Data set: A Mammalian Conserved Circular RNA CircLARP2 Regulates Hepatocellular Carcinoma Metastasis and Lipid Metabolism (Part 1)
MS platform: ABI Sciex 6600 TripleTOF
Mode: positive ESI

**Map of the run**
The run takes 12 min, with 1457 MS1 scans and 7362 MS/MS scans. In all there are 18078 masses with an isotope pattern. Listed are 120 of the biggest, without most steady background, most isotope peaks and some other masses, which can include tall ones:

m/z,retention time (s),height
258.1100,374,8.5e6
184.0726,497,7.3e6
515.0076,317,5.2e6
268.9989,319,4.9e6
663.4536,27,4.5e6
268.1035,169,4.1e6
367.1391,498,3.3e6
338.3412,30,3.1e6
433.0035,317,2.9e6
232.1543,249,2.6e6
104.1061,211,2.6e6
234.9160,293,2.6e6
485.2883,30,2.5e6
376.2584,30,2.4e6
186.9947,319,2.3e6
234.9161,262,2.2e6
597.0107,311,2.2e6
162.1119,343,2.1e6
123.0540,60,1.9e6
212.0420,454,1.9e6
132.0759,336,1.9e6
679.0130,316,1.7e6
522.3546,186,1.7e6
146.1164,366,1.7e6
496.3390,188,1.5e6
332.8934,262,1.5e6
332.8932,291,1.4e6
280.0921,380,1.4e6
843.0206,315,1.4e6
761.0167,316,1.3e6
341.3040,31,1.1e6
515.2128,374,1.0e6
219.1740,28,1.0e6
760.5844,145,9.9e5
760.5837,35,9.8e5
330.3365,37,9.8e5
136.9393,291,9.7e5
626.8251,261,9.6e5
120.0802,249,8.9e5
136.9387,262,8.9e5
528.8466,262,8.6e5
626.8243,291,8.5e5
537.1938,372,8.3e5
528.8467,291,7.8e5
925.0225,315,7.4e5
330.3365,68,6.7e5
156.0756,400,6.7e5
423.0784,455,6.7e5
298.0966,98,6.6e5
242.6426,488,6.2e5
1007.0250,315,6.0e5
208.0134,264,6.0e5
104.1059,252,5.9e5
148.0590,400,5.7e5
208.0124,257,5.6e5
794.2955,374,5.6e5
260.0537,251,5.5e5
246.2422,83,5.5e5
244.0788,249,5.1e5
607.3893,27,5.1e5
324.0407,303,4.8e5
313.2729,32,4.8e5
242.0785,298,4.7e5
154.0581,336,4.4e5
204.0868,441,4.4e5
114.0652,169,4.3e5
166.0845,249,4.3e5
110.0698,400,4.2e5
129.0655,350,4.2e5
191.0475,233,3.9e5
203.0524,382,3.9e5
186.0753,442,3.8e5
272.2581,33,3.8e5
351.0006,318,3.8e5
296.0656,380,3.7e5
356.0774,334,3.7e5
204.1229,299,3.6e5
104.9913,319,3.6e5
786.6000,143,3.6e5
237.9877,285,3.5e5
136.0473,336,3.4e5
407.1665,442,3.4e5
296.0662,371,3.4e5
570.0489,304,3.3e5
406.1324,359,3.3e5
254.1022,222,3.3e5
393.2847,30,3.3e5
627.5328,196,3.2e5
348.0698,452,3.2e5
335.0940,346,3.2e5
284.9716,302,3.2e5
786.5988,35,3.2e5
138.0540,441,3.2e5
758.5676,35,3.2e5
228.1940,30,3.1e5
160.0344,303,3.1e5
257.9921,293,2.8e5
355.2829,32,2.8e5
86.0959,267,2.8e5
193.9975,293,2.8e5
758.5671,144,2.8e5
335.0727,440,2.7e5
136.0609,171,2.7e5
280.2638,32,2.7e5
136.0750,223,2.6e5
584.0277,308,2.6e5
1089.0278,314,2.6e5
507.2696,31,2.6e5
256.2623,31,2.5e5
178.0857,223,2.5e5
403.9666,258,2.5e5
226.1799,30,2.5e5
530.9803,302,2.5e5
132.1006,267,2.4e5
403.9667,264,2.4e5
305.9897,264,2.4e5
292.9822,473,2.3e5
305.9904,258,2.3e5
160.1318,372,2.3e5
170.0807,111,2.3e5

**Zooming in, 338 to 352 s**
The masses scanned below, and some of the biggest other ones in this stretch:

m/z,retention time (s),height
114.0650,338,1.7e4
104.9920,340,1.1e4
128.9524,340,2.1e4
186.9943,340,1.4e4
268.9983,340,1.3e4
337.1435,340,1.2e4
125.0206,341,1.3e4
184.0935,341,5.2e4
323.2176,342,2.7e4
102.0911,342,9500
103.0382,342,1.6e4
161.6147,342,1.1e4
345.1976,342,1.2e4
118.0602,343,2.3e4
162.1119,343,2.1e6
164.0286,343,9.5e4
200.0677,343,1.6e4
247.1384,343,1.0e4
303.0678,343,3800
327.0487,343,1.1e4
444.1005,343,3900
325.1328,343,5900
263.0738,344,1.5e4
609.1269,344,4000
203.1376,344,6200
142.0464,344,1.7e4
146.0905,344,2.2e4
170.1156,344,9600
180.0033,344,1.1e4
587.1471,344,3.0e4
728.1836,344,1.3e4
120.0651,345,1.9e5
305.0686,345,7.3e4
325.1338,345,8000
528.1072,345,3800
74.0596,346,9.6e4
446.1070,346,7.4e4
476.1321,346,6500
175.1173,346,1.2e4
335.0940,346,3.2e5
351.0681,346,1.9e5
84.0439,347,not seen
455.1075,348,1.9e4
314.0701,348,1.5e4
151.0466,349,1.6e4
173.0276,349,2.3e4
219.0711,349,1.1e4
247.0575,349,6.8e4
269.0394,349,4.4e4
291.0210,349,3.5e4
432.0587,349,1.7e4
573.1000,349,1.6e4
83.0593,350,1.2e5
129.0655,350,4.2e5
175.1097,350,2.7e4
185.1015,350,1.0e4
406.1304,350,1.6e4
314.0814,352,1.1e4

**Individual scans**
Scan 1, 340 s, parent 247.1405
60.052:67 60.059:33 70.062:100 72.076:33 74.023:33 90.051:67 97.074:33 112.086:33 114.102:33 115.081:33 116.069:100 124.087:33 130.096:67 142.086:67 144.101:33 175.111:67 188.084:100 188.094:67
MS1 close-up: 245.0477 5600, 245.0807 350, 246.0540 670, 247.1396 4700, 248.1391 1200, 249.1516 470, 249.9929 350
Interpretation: C9H19N4O4+; most likely C9H18N4O4 as [M+H]+. No structure assigned. Much of the strong signal is not assigned to this ion.

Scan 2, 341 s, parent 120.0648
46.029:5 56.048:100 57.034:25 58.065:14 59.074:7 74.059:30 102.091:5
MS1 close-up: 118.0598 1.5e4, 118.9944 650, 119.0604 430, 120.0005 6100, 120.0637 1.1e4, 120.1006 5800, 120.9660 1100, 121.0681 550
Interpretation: [M+H]+ of C4H9NO3; best candidate, uncertain: threonine, CC(O)C(N)C(=O)O. The spectrum may be mixed.

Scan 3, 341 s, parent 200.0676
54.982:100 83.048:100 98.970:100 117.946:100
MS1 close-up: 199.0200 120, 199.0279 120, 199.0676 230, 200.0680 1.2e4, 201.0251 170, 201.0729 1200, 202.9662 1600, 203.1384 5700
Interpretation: C7H15KNO3+; most likely C7H15NO3 as [M+K]+. No structure assigned. Another ion of the same compound would help confirm this.

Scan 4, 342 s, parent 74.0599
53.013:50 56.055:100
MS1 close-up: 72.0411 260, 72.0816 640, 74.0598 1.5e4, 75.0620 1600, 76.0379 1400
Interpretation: Composition C3H8NO+; not identified further. A better scan would help confirm this. Much of the strong signal is not assigned to this ion.

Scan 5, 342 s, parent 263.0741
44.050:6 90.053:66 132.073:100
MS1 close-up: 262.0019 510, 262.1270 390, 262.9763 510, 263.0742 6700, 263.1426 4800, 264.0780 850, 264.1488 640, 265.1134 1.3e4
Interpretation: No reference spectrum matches. No formula scored well. By mass alone: 90.053 C3H8NO2+, 44.050 C2H6N+.

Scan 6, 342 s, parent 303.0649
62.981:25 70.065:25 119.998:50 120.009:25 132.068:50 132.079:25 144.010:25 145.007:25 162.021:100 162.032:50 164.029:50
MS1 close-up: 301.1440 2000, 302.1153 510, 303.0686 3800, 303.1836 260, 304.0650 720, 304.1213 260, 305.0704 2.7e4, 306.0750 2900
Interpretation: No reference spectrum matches. Candidate ion formulas, none certain: C11H15N2O6S+ 0.24. By mass alone: 70.065 C4H8N+.

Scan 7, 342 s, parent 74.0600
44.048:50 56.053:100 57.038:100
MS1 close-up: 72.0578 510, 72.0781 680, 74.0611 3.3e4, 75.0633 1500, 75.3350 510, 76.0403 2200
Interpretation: Composition C3H8NO+; not identified further. May be an in-source fragment.

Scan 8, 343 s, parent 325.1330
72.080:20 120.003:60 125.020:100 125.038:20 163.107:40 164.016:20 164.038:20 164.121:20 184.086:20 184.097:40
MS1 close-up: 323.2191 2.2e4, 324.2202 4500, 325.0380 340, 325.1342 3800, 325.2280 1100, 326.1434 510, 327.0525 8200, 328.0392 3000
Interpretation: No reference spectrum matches. Candidate ion formulas, none certain: C14H21N4O3S+ 0.13. By mass alone: 72.080 C4H10N+.

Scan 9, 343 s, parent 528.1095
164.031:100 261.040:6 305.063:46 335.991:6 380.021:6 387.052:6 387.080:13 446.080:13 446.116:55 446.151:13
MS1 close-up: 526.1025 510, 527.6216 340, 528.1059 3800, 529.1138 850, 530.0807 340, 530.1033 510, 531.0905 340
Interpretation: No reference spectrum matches. Candidate ion formulas, none certain: C21H26N3O9S2+ 0.22.

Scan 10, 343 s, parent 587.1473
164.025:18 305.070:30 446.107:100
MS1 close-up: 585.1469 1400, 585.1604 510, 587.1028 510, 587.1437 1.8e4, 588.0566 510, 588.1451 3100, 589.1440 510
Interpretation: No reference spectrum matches. Candidate ion formulas, none certain: C20H32N2O16P+ 0.36.

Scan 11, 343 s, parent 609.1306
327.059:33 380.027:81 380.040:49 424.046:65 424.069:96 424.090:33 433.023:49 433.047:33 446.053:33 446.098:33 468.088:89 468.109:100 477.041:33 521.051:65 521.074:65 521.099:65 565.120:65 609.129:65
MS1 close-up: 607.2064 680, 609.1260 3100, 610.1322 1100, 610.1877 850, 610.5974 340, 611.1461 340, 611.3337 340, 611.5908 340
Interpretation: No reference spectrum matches. No formula scored well. Precursor loses C2H8NO4P to 468.109.

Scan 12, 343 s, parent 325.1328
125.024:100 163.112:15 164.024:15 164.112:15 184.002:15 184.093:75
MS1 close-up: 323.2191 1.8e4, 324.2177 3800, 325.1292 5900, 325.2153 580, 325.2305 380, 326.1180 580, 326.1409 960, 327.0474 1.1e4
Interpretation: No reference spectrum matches. Candidate ion formulas, none certain: C14H21N4O3S+ 0.12.

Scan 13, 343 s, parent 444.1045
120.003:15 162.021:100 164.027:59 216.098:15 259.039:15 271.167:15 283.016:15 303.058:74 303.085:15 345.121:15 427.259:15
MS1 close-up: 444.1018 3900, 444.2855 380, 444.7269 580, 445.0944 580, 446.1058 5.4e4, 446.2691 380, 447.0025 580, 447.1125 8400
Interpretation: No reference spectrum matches. Candidate ion formulas, none certain: C21H22N3O4S2+ 0.15. Precursor loses C2H8NO4P to 303.085.

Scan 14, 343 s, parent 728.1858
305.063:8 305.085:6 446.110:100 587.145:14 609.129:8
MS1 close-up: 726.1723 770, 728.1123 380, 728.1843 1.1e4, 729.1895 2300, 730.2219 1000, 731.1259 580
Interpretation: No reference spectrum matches. Candidate ion formulas, none certain: C34H34NO17+ 0.11.

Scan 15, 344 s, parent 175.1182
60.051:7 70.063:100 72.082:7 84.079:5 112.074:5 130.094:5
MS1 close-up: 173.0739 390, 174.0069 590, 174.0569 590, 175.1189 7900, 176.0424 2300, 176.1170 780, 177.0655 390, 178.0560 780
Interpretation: Fragments: 84.079 C5H10N+, 72.082 C4H10N+. Composition C6H15N4O2+; not identified further. Much of the strong signal is not assigned to this ion.

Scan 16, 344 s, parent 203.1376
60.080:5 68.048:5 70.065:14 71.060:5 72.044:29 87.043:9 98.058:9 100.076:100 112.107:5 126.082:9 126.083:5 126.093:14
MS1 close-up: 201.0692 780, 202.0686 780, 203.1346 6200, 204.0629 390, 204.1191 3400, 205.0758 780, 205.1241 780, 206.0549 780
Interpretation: [M+H]+ of C9H18N2O3; best candidate, uncertain: N-Acetylisoputreanine, CC(=O)NCCCNCCCC(=O)O.
Chance of each structure for C9H18N2O3 [M+H]+: N-Acetylisoputreanine, CC(=O)NCCCNCCCC(=O)O: 0.64; not listed: 0.36

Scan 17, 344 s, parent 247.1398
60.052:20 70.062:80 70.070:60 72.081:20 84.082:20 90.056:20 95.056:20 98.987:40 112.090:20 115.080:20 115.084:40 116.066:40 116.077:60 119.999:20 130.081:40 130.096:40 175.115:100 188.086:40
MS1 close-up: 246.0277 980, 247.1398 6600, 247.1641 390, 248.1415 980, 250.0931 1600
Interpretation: Ion formula probably C9H19N4O4+. A better scan would help confirm this. Much of the strong signal is not assigned to this ion.

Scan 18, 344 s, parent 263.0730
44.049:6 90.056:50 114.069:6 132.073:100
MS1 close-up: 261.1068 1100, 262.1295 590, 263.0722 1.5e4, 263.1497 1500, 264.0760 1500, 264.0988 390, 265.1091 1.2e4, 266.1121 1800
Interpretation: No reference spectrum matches. No formula scored well. By mass alone: 90.056 C3H8NO2+, 44.049 C2H6N+.

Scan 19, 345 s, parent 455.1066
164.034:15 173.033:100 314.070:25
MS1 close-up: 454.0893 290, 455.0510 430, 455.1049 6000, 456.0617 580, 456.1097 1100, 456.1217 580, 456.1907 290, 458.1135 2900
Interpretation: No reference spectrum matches. Candidate ion formulas, none certain: C15H24N2O12P+ 0.11; C14H23N4O11S+ 0.11.

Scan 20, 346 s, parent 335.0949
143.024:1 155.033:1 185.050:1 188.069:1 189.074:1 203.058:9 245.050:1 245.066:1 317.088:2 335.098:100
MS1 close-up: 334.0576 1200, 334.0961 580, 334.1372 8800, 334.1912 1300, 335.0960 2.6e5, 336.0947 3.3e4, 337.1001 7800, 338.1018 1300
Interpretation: Ion formula probably C11H20NaO10+. The call may need more than this one scan.

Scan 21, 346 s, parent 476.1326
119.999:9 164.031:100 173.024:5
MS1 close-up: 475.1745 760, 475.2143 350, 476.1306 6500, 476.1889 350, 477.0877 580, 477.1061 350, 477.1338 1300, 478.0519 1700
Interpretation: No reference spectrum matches. No formula scored well.

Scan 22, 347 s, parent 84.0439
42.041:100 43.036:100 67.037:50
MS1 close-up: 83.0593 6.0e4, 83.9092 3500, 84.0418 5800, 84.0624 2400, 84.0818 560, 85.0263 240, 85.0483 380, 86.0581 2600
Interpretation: Ion formula probably C4H6NO+. A better scan would help confirm this. Much of the strong signal is not assigned to this ion. The spectrum may be mixed.

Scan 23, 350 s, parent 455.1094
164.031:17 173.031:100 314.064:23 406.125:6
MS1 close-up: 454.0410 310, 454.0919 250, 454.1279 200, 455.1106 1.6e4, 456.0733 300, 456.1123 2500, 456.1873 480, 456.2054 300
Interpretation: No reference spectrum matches. Candidate ion formulas, none certain: C20H24O10P+ 0.59. The first would be C20H23O10P as [M+H]+.

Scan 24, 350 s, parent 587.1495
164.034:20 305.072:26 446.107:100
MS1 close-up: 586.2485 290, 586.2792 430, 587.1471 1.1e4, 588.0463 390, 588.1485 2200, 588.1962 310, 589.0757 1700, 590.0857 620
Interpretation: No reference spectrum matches. Candidate ion formulas, none certain: C27H27N2O13+ 0.11.

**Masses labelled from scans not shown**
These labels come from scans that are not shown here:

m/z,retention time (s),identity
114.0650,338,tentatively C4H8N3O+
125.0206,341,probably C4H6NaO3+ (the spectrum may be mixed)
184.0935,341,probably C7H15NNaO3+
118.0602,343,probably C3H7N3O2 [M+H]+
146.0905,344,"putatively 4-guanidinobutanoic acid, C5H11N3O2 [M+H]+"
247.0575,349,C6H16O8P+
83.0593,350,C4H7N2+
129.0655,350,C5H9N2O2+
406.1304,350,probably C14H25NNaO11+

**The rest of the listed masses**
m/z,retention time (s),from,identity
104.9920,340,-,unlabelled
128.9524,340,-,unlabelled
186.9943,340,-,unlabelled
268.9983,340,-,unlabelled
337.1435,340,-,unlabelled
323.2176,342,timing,probably [2M+H]+ of the molecule that gives 200.0677 (C7H15NO3)
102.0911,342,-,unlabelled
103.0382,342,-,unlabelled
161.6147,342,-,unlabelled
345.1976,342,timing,probably [2M+Na]+ of the molecule that gives 200.0677 (C7H15NO3)
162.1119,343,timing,probably [M+H]+ of the molecule that gives 200.0677 (C7H15NO3)
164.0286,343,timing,probably [M+2Na-H]+ of the molecule that gives 120.0651 (tentatively threonine)
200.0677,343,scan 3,probably C7H15NO3 [M+K]+
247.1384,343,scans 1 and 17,probably C9H18N4O4 [M+H]+ (the spectrum may be mixed)
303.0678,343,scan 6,unlabelled
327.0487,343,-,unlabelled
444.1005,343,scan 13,unlabelled
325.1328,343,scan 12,unlabelled
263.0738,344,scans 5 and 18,unlabelled
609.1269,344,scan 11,unlabelled
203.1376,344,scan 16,"tentatively N-Acetylisoputreanine, C9H18N2O3 [M+H]+"
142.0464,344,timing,probably [M+Na]+ of the molecule that gives 120.0651 (tentatively threonine)
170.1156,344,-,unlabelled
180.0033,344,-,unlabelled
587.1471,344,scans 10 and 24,unlabelled
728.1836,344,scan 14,unlabelled
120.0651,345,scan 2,"tentatively threonine, C4H9NO3 [M+H]+ (the spectrum may be mixed)"
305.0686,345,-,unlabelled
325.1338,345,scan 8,unlabelled
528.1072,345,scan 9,unlabelled
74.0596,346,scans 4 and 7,probably C3H8NO+ (the spectrum may be mixed)
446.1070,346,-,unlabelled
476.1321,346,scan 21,unlabelled
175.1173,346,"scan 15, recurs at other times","probably C6H15N4O2+ (the spectrum may be mixed) (perhaps background, or a peak's tail)"
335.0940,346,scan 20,tentatively C11H20NaO10+
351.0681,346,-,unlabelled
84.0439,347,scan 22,"tentatively C4H6NO+ (the spectrum may be mixed) (not in the survey scan, so doubtful)"
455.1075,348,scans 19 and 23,unlabelled
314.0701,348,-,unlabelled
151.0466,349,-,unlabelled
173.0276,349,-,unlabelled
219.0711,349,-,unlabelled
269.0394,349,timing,probably [M+Na]+ of the molecule that gives 247.0575 (C6H15O8P)
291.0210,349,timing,probably [M+2Na-H]+ of the molecule that gives 247.0575 (C6H15O8P)
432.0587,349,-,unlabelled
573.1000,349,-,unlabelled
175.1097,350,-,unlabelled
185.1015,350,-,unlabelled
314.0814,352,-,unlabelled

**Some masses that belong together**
- At 343 s, 4 masses probably come from one molecule, C7H15NO3: 200.0677 [M+K]+, 162.1119 [M+H]+, 323.2176 [2M+H]+ and 345.1976 [2M+Na]+.
- At 345 s, 3 masses probably come from one molecule, tentatively threonine (C4H9NO3): 120.0651 [M+H]+, 142.0464 [M+Na]+ and 164.0286 [M+2Na-H]+.
- At 349 s, 3 masses probably come from one molecule, C6H15O8P: 247.0575 [M+H]+, 269.0394 [M+Na]+ and 291.0210 [M+2Na-H]+.